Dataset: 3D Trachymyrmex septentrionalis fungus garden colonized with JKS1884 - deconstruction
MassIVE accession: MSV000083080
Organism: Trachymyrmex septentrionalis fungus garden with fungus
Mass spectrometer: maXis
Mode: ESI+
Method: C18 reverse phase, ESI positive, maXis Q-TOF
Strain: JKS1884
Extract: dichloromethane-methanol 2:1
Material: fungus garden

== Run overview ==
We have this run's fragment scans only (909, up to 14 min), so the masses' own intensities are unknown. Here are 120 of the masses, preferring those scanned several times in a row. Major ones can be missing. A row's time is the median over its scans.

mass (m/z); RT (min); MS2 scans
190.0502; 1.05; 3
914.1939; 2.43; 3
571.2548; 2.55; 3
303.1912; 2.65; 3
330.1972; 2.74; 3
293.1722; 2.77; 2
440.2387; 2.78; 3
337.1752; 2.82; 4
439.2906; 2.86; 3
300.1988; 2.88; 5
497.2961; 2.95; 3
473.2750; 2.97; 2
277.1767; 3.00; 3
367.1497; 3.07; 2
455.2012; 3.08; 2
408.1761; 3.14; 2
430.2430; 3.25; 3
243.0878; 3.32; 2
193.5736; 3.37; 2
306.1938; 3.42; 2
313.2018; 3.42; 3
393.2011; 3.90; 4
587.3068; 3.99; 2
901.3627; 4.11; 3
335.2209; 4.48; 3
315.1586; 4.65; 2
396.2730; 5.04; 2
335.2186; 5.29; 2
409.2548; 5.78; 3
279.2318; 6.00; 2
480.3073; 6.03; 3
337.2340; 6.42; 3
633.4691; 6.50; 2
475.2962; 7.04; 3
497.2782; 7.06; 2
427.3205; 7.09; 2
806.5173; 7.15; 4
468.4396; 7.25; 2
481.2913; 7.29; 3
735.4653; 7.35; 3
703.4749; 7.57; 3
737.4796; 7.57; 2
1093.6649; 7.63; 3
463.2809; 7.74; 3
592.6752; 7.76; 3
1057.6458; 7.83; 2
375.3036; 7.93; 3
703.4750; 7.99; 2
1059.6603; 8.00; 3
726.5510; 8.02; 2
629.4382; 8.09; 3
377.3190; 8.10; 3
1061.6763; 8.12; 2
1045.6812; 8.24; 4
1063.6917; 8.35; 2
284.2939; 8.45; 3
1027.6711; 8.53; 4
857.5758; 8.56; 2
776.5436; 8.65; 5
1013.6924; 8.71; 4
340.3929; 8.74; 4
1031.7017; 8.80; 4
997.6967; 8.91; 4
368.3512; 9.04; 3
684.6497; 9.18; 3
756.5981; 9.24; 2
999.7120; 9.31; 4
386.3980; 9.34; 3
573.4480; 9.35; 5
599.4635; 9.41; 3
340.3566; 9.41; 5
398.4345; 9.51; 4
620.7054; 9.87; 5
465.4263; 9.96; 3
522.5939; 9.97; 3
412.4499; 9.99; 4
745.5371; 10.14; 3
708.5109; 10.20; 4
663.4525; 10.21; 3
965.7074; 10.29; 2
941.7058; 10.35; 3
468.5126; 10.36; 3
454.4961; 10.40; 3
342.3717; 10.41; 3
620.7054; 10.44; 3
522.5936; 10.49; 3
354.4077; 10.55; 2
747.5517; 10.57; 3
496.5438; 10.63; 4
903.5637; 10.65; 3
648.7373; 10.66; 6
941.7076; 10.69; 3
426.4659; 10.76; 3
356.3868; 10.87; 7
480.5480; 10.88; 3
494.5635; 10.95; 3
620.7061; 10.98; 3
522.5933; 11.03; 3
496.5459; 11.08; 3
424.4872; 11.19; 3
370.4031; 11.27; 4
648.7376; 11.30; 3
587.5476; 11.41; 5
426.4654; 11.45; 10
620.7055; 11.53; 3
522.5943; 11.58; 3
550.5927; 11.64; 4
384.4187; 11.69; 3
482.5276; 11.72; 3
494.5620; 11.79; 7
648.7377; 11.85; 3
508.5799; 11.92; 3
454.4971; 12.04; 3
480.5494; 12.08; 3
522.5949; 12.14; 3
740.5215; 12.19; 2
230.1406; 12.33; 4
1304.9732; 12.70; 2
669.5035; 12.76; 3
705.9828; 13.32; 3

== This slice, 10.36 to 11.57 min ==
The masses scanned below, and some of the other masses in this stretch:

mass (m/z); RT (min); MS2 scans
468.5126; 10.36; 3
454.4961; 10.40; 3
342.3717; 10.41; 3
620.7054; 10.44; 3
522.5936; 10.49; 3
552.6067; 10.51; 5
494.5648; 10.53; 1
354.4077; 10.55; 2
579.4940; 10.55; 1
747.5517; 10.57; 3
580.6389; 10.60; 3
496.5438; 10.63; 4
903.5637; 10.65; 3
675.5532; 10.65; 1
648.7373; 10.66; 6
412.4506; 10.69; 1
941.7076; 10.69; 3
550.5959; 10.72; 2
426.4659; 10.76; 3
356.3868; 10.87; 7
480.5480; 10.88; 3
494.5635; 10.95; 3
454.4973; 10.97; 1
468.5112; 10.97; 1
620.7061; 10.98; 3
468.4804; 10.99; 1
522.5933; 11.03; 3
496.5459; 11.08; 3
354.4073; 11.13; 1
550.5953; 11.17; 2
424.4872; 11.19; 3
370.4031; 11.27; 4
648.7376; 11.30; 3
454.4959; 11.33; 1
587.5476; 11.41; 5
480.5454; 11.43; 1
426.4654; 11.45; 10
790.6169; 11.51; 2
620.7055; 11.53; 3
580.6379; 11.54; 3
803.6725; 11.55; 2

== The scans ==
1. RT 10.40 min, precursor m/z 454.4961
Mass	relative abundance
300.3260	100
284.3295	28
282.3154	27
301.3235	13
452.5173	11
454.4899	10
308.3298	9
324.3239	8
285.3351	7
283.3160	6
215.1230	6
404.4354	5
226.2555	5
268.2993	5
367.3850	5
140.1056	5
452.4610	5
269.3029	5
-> Best ion formula, uncertain: C30H64NO+. This scan alone may not settle the call. (p = 0.76).
Peaks: 300.3260 = C19H42NO+; 282.3154 = C19H40N+; 268.2993 = C18H38N+

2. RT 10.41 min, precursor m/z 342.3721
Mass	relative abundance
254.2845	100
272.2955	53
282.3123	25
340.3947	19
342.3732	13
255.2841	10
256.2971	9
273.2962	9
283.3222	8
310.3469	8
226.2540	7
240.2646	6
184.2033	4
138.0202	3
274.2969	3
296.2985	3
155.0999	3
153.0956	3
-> Tentative formulas, best first: C22H48NO+, score 0.32. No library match.

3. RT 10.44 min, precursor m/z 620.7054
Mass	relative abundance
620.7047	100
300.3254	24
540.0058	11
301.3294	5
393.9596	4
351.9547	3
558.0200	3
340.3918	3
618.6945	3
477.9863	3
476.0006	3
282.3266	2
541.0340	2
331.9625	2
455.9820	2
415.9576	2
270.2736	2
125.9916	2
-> Reads as inorganic or metal-containing ion. This scan alone may not settle the call. (p = 0.78)

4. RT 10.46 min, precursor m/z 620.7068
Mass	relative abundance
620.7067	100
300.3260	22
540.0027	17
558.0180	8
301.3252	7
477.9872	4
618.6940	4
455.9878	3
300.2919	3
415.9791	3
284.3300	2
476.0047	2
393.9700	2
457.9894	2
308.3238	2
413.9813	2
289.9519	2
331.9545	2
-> Reads as inorganic or metal-containing ion. This scan alone may not settle the call. (p = 0.78)

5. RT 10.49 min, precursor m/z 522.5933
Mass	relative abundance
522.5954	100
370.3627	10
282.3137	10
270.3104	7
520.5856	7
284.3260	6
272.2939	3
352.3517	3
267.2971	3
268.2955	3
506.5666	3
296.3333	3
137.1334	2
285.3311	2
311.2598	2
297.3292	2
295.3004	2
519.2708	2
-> Best ion formula, uncertain: C36H76N+. This scan alone may not settle the call.

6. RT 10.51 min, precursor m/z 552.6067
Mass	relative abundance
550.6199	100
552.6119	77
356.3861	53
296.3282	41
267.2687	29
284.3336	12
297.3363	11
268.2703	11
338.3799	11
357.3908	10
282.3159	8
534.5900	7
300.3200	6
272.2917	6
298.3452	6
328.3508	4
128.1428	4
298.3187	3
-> Best ion formula, uncertain: C37H78NO+.

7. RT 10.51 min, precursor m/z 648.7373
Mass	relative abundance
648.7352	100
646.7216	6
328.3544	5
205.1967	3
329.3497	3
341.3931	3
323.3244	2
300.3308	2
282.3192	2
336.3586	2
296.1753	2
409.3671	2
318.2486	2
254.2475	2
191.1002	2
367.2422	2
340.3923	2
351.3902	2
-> Best ion formula, uncertain: C45H94N+.

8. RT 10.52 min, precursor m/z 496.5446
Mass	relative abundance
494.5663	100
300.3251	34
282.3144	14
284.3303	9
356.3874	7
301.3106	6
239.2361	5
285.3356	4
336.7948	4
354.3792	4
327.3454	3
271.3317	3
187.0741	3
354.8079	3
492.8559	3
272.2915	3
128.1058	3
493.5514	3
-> Best ion formula, uncertain: C33H70NO+. This scan alone may not settle the call. Much of the strong signal is not assigned to this ion.

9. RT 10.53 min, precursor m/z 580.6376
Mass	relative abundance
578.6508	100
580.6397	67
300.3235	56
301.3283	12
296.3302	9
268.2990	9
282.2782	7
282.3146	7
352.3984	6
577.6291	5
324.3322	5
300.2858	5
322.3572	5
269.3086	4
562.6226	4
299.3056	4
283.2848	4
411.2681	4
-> Composition C39H82NO+; not identified further. This scan alone may not settle the call.

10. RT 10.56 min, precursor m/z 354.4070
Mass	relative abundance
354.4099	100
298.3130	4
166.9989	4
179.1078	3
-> Best ion formula, uncertain: C24H52N+. This scan alone may not settle the call.

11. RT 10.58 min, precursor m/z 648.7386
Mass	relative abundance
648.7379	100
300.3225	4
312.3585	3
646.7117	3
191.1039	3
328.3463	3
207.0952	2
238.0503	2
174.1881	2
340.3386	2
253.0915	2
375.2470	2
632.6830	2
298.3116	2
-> Best ion formula, uncertain: C45H94N+. This scan alone may not settle the call.

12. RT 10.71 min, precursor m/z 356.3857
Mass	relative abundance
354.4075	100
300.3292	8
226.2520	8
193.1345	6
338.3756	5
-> Best ion formula, uncertain: C23H50NO+. May be an in-source fragment. Much of the strong signal is not assigned to this ion.

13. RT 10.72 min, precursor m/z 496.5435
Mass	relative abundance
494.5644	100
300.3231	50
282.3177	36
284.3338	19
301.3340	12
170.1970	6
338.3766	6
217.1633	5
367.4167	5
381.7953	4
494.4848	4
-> Best ion formula, uncertain: C33H70NO+. This scan alone may not settle the call. Much of the strong signal is not assigned to this ion.

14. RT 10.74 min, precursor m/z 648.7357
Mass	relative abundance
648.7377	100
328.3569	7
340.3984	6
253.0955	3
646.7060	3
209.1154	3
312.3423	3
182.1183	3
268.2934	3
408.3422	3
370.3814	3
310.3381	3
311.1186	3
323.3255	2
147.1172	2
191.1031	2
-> Best ion formula, uncertain: C45H94N+. This scan alone may not settle the call.

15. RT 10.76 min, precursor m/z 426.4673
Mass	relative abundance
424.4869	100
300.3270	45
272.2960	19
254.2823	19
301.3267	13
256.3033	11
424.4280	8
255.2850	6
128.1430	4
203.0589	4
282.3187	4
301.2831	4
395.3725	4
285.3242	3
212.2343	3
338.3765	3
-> Best ion formula, uncertain: C28H60NO+. This scan alone may not settle the call.

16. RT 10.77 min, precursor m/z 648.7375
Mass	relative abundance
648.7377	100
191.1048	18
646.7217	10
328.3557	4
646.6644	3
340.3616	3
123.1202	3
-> Best ion formula, uncertain: C45H94N+.

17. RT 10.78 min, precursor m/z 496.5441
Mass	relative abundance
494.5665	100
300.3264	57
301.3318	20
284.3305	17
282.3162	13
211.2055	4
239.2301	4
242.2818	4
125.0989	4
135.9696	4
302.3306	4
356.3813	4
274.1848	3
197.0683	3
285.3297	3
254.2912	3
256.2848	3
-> Composition C33H70NO+; not identified further.

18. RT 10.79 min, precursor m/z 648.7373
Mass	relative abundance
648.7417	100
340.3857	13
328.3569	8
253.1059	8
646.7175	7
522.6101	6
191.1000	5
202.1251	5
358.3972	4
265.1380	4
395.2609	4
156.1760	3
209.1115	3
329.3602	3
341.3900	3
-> Best ion formula, uncertain: C45H94N+. This scan alone may not settle the call.

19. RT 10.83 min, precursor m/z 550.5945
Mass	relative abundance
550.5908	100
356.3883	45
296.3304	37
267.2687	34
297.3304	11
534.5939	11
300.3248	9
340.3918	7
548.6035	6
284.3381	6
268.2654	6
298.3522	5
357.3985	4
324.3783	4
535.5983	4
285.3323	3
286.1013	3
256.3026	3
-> Best ion formula, uncertain: C37H76NO+. This scan alone may not settle the call. (p = 0.76).
Peaks: 550.5908 = precursor; 356.3883 = C23H50NO+; 296.3304 = C20H42N+; 268.2654 = C17H34NO+; 267.2687 = C18H35O+

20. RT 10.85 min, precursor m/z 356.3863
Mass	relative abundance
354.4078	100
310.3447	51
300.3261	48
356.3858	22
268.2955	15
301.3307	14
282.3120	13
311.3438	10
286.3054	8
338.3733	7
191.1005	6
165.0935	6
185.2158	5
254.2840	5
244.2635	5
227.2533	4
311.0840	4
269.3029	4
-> Mass differences fit C2H6O to 310.3447, C4H8 to 300.3261. No confident formula. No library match.

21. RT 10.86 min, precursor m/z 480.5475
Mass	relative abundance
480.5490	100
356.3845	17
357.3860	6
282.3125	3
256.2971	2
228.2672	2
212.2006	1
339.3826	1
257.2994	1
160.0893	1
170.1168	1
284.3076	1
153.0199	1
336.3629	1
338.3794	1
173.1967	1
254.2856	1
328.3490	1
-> Best ion formula, uncertain: C33H70N+. This scan alone may not settle the call.

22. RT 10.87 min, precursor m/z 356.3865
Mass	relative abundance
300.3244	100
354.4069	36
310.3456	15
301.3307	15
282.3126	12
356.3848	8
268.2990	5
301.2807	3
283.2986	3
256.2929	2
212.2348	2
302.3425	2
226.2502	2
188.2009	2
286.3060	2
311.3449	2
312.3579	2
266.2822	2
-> Mass differences fit C2H6O to 310.3456, C4H8 to 300.3244. No confident formula. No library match.

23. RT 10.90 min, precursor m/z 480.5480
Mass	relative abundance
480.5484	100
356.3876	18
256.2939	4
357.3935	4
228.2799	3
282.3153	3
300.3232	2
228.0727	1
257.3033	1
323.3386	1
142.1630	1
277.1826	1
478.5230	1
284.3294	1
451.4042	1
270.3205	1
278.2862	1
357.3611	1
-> Best ion formula, uncertain: C33H70N+. This scan alone may not settle the call.

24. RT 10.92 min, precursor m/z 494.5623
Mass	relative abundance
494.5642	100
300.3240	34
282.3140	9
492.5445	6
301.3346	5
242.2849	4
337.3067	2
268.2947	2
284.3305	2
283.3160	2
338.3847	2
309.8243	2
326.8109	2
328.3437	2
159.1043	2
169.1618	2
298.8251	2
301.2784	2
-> Best ion formula, uncertain: C34H72N+. This scan alone may not settle the call.

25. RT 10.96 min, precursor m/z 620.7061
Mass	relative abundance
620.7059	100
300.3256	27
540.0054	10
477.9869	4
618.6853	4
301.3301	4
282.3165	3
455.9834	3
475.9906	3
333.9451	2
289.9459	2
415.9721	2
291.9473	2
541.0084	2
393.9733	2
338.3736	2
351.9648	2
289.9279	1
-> Reads as inorganic or metal-containing ion. This scan alone may not settle the call. (p = 0.78)

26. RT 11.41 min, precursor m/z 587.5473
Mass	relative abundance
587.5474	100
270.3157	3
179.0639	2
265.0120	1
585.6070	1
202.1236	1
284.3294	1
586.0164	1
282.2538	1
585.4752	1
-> Composition C36H72N2NaO2+; not identified further. This ion alone may not settle the call.

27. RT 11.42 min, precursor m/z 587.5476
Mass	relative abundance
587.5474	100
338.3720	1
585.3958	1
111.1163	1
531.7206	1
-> Composition C36H72N2NaO2+; not identified further. This ion alone may not settle the call.

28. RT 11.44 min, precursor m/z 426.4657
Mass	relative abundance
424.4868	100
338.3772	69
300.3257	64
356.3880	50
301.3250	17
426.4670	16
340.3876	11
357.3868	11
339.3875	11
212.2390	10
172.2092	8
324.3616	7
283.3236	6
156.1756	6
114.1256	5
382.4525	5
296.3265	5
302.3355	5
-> Best ion formula, uncertain: C28H60NO+. This scan alone may not settle the call. (p = 0.82).
Peaks: 426.4670 = precursor; 356.3880 = C23H50NO+ loss of C5H10; 338.3772 = C23H48N+ loss of C5H12O; 324.3616 = C22H46N+; 300.3257 = C19H42NO+; 156.1756 = C10H22N+

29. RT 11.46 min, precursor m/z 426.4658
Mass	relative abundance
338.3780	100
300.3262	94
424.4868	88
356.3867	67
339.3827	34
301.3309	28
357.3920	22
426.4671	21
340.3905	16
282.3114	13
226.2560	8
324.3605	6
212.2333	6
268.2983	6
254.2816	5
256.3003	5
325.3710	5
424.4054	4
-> Best ion formula, uncertain: C28H60NO+. This scan alone may not settle the call.

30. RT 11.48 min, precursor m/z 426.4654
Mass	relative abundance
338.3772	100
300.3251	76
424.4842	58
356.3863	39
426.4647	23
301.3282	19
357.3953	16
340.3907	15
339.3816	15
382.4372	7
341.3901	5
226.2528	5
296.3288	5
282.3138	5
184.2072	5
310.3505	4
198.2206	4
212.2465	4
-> Best ion formula, uncertain: C28H60NO+. This scan alone may not settle the call. (p = 0.82).
Peaks: 426.4647 = precursor; 338.3772 = C23H48N+ loss of C5H12O; 300.3251 = C19H42NO+; 226.2528 = C15H32N+; 184.2072 = C12H26N+

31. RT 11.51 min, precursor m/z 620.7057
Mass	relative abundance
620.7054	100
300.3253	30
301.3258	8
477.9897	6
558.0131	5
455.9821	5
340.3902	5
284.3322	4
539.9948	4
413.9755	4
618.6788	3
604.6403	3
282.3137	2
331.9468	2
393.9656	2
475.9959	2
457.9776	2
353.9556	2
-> Reads as inorganic or metal-containing ion. This scan alone may not settle the call. (p = 0.77)

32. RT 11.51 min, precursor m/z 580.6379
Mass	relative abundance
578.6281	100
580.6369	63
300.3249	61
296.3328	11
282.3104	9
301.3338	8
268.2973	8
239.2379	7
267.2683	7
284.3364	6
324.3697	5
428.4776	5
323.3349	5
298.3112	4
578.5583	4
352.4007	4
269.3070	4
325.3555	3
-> Best ion formula, uncertain: C39H82NO+. This scan alone may not settle the call.

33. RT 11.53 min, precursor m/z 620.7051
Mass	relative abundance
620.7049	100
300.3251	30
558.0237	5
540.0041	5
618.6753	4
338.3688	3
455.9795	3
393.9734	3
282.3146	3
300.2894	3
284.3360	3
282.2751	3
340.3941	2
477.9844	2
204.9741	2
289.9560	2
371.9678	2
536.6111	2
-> Reads as inorganic or metal-containing ion. This scan alone may not settle the call. (p = 0.73)

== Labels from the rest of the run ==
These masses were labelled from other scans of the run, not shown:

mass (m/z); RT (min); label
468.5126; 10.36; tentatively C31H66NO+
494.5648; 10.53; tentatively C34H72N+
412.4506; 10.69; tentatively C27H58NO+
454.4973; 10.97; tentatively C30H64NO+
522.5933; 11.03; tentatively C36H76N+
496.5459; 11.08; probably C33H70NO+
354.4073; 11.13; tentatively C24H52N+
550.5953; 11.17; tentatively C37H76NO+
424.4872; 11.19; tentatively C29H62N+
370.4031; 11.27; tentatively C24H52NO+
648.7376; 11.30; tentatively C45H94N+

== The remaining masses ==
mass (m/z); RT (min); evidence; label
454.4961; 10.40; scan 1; tentatively C30H64NO+
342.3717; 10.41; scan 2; no label
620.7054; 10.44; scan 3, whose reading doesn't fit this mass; no label
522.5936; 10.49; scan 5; tentatively C36H76N+
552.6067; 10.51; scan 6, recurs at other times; tentatively C37H78NO+ (perhaps background, or a peak's tail)
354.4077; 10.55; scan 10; tentatively C24H52N+
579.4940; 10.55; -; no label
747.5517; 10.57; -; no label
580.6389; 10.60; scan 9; probably C39H82NO+
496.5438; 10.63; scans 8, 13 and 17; tentatively C33H70NO+ (the spectrum may be mixed)
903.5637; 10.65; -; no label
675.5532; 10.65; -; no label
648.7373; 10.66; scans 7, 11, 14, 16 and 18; tentatively C45H94N+
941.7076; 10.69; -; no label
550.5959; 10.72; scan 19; tentatively C37H76NO+
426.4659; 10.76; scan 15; tentatively C28H60NO+
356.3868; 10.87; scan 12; tentatively C23H50NO+ (the spectrum may be mixed)
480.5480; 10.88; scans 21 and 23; tentatively C33H70N+
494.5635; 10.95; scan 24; tentatively C34H72N+
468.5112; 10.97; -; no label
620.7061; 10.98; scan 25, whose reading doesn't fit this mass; no label
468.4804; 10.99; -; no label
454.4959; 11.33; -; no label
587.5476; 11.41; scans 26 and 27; probably C36H72N2NaO2+
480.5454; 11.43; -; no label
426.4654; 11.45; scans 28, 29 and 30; tentatively C28H60NO+
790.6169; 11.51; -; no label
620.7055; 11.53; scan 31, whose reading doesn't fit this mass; no label
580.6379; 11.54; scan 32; tentatively C39H82NO+
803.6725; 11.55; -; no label